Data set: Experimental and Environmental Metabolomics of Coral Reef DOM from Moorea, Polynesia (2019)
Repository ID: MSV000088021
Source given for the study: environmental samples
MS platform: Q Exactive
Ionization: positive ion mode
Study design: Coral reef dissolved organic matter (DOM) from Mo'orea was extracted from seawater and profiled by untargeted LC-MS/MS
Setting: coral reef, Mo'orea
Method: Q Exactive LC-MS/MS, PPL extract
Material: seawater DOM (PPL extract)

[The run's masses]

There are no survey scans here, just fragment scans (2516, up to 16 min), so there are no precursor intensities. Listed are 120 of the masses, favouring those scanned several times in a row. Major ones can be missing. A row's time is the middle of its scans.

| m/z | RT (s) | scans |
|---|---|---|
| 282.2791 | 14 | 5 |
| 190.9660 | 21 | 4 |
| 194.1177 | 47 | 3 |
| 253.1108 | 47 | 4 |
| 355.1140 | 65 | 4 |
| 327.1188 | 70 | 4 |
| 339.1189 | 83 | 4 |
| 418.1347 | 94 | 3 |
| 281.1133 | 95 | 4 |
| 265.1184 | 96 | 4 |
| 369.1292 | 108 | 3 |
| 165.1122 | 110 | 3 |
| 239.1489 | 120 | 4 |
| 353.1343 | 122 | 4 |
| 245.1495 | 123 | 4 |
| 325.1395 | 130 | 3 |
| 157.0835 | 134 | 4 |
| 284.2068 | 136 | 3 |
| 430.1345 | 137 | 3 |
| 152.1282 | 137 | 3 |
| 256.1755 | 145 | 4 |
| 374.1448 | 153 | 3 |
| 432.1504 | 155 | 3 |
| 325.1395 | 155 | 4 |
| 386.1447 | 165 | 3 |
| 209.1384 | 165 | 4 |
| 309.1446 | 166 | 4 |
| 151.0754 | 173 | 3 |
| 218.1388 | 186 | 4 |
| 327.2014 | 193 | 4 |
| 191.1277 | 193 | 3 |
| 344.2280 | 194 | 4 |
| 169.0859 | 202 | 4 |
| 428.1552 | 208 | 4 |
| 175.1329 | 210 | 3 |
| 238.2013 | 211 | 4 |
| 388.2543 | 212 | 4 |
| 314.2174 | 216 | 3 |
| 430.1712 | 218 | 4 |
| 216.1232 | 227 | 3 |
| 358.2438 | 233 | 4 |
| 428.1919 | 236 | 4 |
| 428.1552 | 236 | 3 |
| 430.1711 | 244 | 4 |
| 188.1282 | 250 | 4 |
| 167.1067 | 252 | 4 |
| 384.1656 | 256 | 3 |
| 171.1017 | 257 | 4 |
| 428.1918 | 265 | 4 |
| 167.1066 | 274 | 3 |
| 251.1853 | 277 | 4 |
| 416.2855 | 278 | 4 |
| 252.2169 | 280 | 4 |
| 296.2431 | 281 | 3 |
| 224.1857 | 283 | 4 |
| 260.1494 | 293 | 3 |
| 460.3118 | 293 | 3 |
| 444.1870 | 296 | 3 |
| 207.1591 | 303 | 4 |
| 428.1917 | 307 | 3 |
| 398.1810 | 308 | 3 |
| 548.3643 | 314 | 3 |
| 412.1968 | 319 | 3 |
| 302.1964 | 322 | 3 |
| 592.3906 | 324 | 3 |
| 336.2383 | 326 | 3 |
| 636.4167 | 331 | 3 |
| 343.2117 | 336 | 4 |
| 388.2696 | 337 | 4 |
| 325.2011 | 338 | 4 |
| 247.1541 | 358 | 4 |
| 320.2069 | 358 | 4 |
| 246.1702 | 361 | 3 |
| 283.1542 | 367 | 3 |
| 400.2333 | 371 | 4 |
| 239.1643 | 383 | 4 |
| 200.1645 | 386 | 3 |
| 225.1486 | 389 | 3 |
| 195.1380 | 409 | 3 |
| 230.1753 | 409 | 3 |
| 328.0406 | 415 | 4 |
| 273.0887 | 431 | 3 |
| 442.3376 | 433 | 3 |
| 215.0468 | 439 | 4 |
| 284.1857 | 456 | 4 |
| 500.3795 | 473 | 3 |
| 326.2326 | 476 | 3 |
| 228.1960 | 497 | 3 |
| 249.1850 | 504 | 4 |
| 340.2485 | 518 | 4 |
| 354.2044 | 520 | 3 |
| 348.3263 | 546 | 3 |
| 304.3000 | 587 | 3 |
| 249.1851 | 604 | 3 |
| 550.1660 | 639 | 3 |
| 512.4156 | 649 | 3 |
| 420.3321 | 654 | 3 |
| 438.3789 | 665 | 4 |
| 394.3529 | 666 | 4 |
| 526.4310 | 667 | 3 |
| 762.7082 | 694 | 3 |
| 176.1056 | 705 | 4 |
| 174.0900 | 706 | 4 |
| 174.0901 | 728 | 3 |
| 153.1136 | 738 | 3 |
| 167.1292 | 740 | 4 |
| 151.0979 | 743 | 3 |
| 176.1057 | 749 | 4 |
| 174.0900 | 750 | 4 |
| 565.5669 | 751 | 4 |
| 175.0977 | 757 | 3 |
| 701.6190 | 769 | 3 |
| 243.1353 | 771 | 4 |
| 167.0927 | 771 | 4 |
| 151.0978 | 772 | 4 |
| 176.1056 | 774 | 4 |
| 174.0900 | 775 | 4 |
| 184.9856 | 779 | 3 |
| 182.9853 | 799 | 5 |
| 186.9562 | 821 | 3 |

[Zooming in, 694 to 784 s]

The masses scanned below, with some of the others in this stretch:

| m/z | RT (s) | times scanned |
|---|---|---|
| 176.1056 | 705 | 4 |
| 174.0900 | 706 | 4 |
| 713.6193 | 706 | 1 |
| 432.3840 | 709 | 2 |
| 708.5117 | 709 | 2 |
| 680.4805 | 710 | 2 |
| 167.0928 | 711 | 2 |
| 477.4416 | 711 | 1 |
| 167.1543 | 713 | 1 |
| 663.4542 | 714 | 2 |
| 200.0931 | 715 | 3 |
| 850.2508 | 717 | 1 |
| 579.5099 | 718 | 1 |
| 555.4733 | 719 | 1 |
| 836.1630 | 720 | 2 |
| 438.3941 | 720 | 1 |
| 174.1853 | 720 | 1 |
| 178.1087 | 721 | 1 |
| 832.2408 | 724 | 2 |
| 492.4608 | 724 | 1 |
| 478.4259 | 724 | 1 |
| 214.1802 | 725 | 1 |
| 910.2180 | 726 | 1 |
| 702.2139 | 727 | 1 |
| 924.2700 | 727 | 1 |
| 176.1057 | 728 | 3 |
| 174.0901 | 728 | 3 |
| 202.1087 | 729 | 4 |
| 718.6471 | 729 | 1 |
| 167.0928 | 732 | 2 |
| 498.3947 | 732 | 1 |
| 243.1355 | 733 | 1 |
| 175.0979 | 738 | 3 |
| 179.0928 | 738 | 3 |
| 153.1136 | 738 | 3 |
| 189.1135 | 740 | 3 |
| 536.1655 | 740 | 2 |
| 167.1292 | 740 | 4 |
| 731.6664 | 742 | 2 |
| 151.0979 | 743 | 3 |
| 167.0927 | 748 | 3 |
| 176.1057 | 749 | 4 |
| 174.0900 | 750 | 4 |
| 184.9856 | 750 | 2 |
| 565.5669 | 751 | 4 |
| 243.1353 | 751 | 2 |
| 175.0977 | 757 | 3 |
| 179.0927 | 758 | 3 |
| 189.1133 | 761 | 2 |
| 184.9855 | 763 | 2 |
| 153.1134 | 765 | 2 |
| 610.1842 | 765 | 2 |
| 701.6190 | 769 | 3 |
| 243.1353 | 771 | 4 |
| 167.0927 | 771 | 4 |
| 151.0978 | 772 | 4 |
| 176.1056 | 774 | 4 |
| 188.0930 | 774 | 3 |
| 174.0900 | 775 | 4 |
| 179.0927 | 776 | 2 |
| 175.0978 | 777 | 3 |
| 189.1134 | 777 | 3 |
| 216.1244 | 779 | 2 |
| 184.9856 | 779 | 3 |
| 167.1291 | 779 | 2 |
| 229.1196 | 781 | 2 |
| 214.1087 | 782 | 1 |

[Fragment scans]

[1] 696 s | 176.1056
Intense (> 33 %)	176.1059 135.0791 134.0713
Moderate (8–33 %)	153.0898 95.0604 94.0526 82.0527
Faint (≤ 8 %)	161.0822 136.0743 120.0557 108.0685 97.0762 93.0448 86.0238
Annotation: Small ions: 161.0822 C8H9N4+, 134.0713 C7H8N3+.

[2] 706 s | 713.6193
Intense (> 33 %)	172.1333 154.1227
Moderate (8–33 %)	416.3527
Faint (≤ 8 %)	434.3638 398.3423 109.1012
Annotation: Formula only (level 4): ion C45H81N2O4+; adduct uncertain.
Assigned peaks: 109.1012 C8H13+; 154.1227 C9H16NO+; 172.1333 C9H18NO2+; 398.3423 C27H44NO+; 416.3527 C27H46NO2+; 434.3638 C27H48NO3+

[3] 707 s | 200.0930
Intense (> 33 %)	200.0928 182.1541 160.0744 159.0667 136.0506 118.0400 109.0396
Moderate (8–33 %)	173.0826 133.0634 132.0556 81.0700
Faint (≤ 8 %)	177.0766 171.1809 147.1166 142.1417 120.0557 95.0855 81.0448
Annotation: Composition C10H10N5+; not identified further. (p = 0.93).
Assigned peaks: 118.0400 C6H4N3+ loss of C4H6N2; 132.0556 C7H6N3+ loss of C3H4N2; 133.0634 C7H7N3+•; 159.0667 C8H7N4+ loss of C2H3N; 160.0744 C8H8N4+•; 173.0826 C9H9N4+ loss of HCN; 200.0928 C10H10N5+ precursor

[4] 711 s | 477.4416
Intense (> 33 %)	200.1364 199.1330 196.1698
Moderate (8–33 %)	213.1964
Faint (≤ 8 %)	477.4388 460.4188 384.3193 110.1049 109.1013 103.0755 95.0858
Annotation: Composition C30H57N2O2+; not identified further. A better scan would help confirm this. Some main peaks are unassigned, so the spectrum may be mixed.

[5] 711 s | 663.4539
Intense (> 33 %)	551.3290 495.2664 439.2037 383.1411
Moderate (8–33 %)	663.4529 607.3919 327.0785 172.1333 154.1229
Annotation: Tentative formulas, best first: C32H63N4O10+, score 0.11. Mass differences fit C4H8 to 607.3919. Small ions: 172.1333 C9H18NO2+, 154.1229 C9H16NO+.

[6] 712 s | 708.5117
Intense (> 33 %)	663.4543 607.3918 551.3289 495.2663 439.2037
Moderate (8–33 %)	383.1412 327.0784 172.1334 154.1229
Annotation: Tentative formulas, best first: C44H71NO4P+, score 0.18. Mass differences fit C2H7N to 663.4543. Small ions: 172.1334 C9H18NO2+, 154.1229 C9H16NO+.

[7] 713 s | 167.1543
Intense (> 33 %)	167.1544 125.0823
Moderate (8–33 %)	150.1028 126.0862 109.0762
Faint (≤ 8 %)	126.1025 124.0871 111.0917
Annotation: Ion formula probably C10H19N2+. The call may need more than this one scan.

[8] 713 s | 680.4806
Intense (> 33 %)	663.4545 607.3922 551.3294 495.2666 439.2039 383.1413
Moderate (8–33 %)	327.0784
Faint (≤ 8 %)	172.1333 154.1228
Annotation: Likely Tris(2,4-di-tert-butylphenyl)phosphate, CC(C)(C)c1ccc(OP(=O)(Oc2ccc(C(C)(C)C)cc2C(C)(C)C)Oc2ccc(C(C)(C)C)cc2C(C)(C)C)c(C(C)(C)C)c1 (C42H63O4P, [M+NH4]+). (p = 0.84).
Chance of each structure for C42H63O4P [M+NH4]+: Tris(2,4-di-tert-butylphenyl)phosphate, CC(C)(C)c1ccc(OP(=O)(Oc2ccc(C(C)(C)C)cc2C(C)(C)C)Oc2ccc(C(C)(C)C)cc2C(C)(C)C)c(C(C)(C)C)c1, p=0.84; none of these, p=0.16
Assigned peaks: 327.0784 C18H16O4P+; 383.1413 C22H24O4P+; 439.2039 C26H32O4P+; 495.2666 C30H40O4P+; 551.3294 C34H48O4P+; 607.3922 C38H56O4P+ loss of C4H11N; 663.4545 C42H64O4P+ loss of NH3

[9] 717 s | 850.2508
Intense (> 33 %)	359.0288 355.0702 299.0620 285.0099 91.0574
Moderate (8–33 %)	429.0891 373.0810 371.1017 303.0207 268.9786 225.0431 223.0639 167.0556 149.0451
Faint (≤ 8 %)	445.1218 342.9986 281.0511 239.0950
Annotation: Reads as siloxane background ion. (p = 0.95)

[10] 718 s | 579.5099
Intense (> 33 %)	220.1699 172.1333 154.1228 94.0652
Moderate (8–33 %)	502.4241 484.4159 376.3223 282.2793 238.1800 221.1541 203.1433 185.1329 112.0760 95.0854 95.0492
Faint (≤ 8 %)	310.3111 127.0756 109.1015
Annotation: Tentative formulas, best first: C35H67N2O4+, score 0.79. Under C35H67N2O4+: fragments: 484.4159 C32H54NO2+, 376.3223 C24H42NO2+, 310.3111 C20H40NO+, 282.2793 C18H36NO+, 238.1800 C14H24NO2+, 221.1541 C14H21O2+, 220.1699 C14H22NO+, 203.1433 C14H19O+, 185.1329 C14H17+, 172.1333 C9H18NO2+, 154.1228 C9H16NO+, 127.0756 C7H11O2+, 112.0760 C6H10NO+, 109.1015 C8H13+, 95.0854 C7H11+, 95.0492 C6H7O+, 94.0652 C6H8N+.

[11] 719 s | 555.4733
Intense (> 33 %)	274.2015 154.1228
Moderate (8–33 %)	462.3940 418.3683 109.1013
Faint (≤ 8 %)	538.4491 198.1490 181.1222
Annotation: Composition C32H63N2O5+; not identified further. (p = 1.00).
Assigned peaks: 109.1013 C8H13+; 154.1228 C9H16NO+; 181.1222 C11H17O2+; 274.2015 C14H28NO4+; 462.3940 C29H52NO3+

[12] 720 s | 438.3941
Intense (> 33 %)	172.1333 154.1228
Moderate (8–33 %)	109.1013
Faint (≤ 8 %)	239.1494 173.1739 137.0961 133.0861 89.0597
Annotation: C27H52NO3+; most likely C27H51NO3 as [M+H]+. No structure assigned. (p = 0.94).
Chance of each structure for C27H51NO3 [M+H]+: CCCCCCCCCCCCCCCCCC(=O)NCC1(CC(=O)O)CCCCC1 (in silico), p=0.21; none of these, p=0.79
Assigned peaks: 109.1013 C8H13+; 137.0961 C9H13O+; 154.1228 C9H16NO+; 172.1333 C9H18NO2+

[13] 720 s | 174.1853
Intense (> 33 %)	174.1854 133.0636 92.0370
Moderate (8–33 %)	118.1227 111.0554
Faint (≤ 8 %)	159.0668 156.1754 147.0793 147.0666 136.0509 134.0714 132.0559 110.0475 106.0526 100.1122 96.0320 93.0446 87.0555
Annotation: Composition C10H24NO+; not identified further.

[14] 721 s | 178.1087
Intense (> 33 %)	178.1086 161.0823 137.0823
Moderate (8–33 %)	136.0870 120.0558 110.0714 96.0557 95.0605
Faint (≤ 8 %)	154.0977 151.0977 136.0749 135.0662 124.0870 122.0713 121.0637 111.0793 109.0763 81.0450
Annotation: Composition C8H12N5+; not identified further. (p = 1.00).
Assigned peaks: 95.0605 C5H7N2+ loss of C3H5N3; 96.0557 C4H6N3+ loss of C4H6N2; 109.0763 C6H9N2+ loss of C2H3N3; 110.0714 C5H8N3+ loss of C3H4N2; 120.0558 C6H6N3+ loss of C2H6N2; 122.0713 C6H8N3+ loss of C2H4N2; 124.0870 C6H10N3+ loss of C2H2N2; 135.0662 C6H7N4+ loss of C2H5N; 136.0870 C7H10N3+ loss of CH2N2; 137.0823 C6H9N4+ loss of C2H3N; 151.0977 C7H11N4+ loss of HCN; 161.0823 C8H9N4+ loss of NH3; 178.1086 C8H12N5+ precursor

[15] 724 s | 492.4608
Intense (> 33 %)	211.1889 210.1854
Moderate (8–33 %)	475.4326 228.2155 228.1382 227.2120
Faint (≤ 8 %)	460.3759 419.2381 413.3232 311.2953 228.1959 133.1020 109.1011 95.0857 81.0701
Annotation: Ion formula probably C31H59N2O2+. What was isolated is the M+1 isotope of that ion. (p = 0.60)

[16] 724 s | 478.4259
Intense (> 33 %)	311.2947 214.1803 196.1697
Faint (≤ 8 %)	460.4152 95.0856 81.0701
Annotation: Composition C30H56NO3+; not identified further. (p = 0.96). Likely class: Fatty Acyls.
Assigned peaks: 81.0701 C6H9+; 95.0856 C7H11+; 196.1697 C12H22NO+; 214.1803 C12H24NO2+; 311.2947 C20H39O2+; 460.4152 C30H54NO2+ loss of H2O

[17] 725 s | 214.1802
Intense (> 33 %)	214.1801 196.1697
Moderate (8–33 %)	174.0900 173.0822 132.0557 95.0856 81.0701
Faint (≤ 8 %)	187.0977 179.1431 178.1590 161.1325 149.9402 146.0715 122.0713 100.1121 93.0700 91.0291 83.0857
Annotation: C12H24NO2+; most likely C12H23NO2 as [M+H]+. No structure assigned. (p = 0.86).
Chance of each structure for C12H23NO2 [M+H]+: 12-aminododec-5-enoic acid, NCCCCCCC=CCCCC(=O)O, p=0.10; none of these, p=0.90
Assigned peaks: 81.0701 C6H9+; 83.0857 C6H11+; 95.0856 C7H11+; 100.1121 C6H14N+; 161.1325 C12H17+ loss of 2 H2O + NH3; 178.1590 C12H20N+ loss of 2 H2O; 179.1431 C12H19O+ loss of H2O + NH3; 196.1697 C12H22NO+ loss of H2O; 214.1801 C12H24NO2+ precursor

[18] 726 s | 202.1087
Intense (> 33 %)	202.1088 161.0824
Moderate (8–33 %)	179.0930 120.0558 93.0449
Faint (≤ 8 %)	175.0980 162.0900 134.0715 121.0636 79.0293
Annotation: Composition C10H12N5+; not identified further. (p = 0.99).
Assigned peaks: 79.0293 C4H3N2+; 93.0449 C5H5N2+; 120.0558 C6H6N3+ loss of C4H6N2; 134.0715 C7H8N3+ loss of C3H4N2; 161.0824 C8H9N4+ loss of C2H3N; 175.0980 C9H11N4+ loss of HCN; 202.1088 C10H12N5+ precursor

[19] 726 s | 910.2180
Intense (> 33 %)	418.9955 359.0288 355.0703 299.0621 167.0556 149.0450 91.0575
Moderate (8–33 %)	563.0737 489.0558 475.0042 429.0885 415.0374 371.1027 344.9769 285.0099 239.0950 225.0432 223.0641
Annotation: Reads as siloxane background ion. (p = 0.95)

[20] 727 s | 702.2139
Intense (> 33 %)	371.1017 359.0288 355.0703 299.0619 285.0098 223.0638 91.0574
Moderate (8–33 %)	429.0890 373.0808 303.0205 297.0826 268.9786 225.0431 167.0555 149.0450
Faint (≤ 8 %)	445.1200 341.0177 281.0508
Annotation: Reads as siloxane background ion. (p = 0.95)

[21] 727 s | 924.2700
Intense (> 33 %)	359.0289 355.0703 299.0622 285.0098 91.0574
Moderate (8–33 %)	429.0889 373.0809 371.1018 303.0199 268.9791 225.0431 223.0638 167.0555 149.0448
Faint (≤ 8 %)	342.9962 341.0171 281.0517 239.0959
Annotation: Reads as siloxane background ion. (p = 0.95)

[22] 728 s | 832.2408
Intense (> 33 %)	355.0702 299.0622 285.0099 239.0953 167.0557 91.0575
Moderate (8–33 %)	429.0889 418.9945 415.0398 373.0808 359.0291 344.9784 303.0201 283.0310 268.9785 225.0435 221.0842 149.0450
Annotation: Reads as siloxane background ion. (p = 0.95)

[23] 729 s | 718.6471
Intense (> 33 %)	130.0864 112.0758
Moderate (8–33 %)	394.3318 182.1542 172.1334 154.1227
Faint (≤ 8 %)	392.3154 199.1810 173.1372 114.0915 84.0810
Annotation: Tentative formulas, best first: C42H89NO5P+, score 0.21. Small ions: 172.1334 C9H18NO2+, 154.1227 C9H16NO+, 130.0864 C6H12NO2+, 112.0758 C6H10NO+.

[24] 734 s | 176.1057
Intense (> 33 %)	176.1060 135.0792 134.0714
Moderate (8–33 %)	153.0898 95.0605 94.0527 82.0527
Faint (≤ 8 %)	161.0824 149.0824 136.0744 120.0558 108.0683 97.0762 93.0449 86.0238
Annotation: Small ions: 161.0824 C8H9N4+, 134.0714 C7H8N3+.

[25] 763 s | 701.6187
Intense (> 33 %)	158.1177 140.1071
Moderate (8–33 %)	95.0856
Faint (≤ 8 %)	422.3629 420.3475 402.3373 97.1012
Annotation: Ion formula probably C44H81N2O4+. The call may need more than this one scan. (p = 0.63).
Assigned peaks: 95.0856 C7H11+; 97.1012 C7H13+; 140.1071 C8H14NO+; 158.1177 C8H16NO2+; 420.3475 C26H46NO3+

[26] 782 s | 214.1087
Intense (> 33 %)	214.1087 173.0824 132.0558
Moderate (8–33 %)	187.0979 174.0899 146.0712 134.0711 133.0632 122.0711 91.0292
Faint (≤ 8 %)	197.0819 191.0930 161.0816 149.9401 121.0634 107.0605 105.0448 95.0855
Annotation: Composition C11H12N5+; not identified further. (p = 1.00).
Assigned peaks: 91.0292 C5H3N2+; 105.0448 C6H5N2+; 107.0605 C6H7N2+; 122.0711 C6H8N3+ loss of C5H4N2; 132.0558 C7H6N3+ loss of C4H6N2; 134.0711 C7H8N3+ loss of C4H4N2; 146.0712 C8H8N3+ loss of C3H4N2; 161.0816 C8H9N4+ loss of C3H3N; 173.0824 C9H9N4+ loss of C2H3N; 174.0899 C9H10N4+•; 187.0979 C10H11N4+ loss of HCN; 197.0819 C11H9N4+ loss of NH3; 214.1087 C11H12N5+ precursor

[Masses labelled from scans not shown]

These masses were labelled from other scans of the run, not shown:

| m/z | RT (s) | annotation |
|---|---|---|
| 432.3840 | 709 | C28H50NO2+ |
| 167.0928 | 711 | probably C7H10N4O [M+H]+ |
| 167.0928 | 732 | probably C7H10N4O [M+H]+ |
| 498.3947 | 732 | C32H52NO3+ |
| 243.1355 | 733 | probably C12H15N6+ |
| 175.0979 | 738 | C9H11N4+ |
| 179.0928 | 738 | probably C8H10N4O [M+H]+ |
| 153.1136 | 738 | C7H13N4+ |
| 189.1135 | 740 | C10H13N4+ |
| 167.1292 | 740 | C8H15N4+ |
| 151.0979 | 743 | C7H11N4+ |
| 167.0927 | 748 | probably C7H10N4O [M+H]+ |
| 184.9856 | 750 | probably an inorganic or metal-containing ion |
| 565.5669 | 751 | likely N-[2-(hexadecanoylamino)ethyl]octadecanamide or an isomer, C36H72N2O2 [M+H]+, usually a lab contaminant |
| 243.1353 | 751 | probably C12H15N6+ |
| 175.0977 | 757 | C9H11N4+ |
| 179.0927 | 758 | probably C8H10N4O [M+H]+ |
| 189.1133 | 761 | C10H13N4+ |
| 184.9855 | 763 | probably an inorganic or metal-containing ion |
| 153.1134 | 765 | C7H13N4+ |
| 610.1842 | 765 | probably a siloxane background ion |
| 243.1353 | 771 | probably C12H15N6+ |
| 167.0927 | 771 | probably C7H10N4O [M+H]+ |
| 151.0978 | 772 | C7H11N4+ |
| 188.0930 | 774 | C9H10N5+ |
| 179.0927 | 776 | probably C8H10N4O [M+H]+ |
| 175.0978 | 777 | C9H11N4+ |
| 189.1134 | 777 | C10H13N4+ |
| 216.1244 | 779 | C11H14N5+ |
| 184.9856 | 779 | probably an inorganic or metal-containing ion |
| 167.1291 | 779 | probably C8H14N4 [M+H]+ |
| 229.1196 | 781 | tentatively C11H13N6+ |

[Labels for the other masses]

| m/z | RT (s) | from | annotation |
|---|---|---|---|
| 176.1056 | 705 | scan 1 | unknown |
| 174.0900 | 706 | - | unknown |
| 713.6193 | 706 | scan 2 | C45H81N2O4+ |
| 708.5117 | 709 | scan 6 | unknown |
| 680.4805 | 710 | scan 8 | likely Tris(2,4-di-tert-butylphenyl)phosphate, C42H63O4P [M+NH4]+, usually a lab contaminant |
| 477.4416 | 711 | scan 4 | probably C30H57N2O2+ (the spectrum may be mixed) |
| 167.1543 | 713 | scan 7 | tentatively C10H19N2+ |
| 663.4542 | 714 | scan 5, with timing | probably [M+H]+ of the molecule that gives 680.4805 (likely Tris(2,4-di-tert-butylphenyl)phosphate), usually a lab contaminant |
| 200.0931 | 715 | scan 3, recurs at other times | C10H10N5+ (perhaps background, or a peak's tail) |
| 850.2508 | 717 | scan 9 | probably a siloxane background ion |
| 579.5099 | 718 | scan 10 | unknown |
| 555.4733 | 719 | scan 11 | C32H63N2O5+ |
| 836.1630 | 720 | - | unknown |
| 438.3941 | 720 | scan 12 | probably C27H51NO3 [M+H]+ |
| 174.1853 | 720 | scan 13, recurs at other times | probably C10H24NO+ (perhaps background, or a peak's tail) |
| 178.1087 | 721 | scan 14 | C8H12N5+ |
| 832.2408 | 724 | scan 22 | probably a siloxane background ion |
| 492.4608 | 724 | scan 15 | perhaps an isotope peak of C31H59N2O2+ |
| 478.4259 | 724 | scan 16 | C30H56NO3+ |
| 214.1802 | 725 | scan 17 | probably C12H23NO2 [M+H]+ |
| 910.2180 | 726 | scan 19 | probably a siloxane background ion |
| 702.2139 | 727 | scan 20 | probably a siloxane background ion |
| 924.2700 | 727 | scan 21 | probably a siloxane background ion |
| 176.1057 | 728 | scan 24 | unknown |
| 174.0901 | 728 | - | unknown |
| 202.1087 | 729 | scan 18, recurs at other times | C10H12N5+ (perhaps background, or a peak's tail) |
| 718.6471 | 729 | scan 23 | unknown |
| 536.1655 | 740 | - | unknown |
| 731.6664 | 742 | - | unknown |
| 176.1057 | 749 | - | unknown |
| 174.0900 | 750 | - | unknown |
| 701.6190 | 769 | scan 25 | tentatively C44H81N2O4+ |
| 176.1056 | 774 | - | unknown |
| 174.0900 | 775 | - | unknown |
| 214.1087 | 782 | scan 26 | C11H12N5+ |

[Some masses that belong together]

- At 710 s, 2 masses probably come from one molecule, likely Tris(2,4-di-tert-butylphenyl)phosphate (C42H63O4P), usually a lab contaminant: 680.4805 [M+NH4]+ and 663.4542 [M+H]+.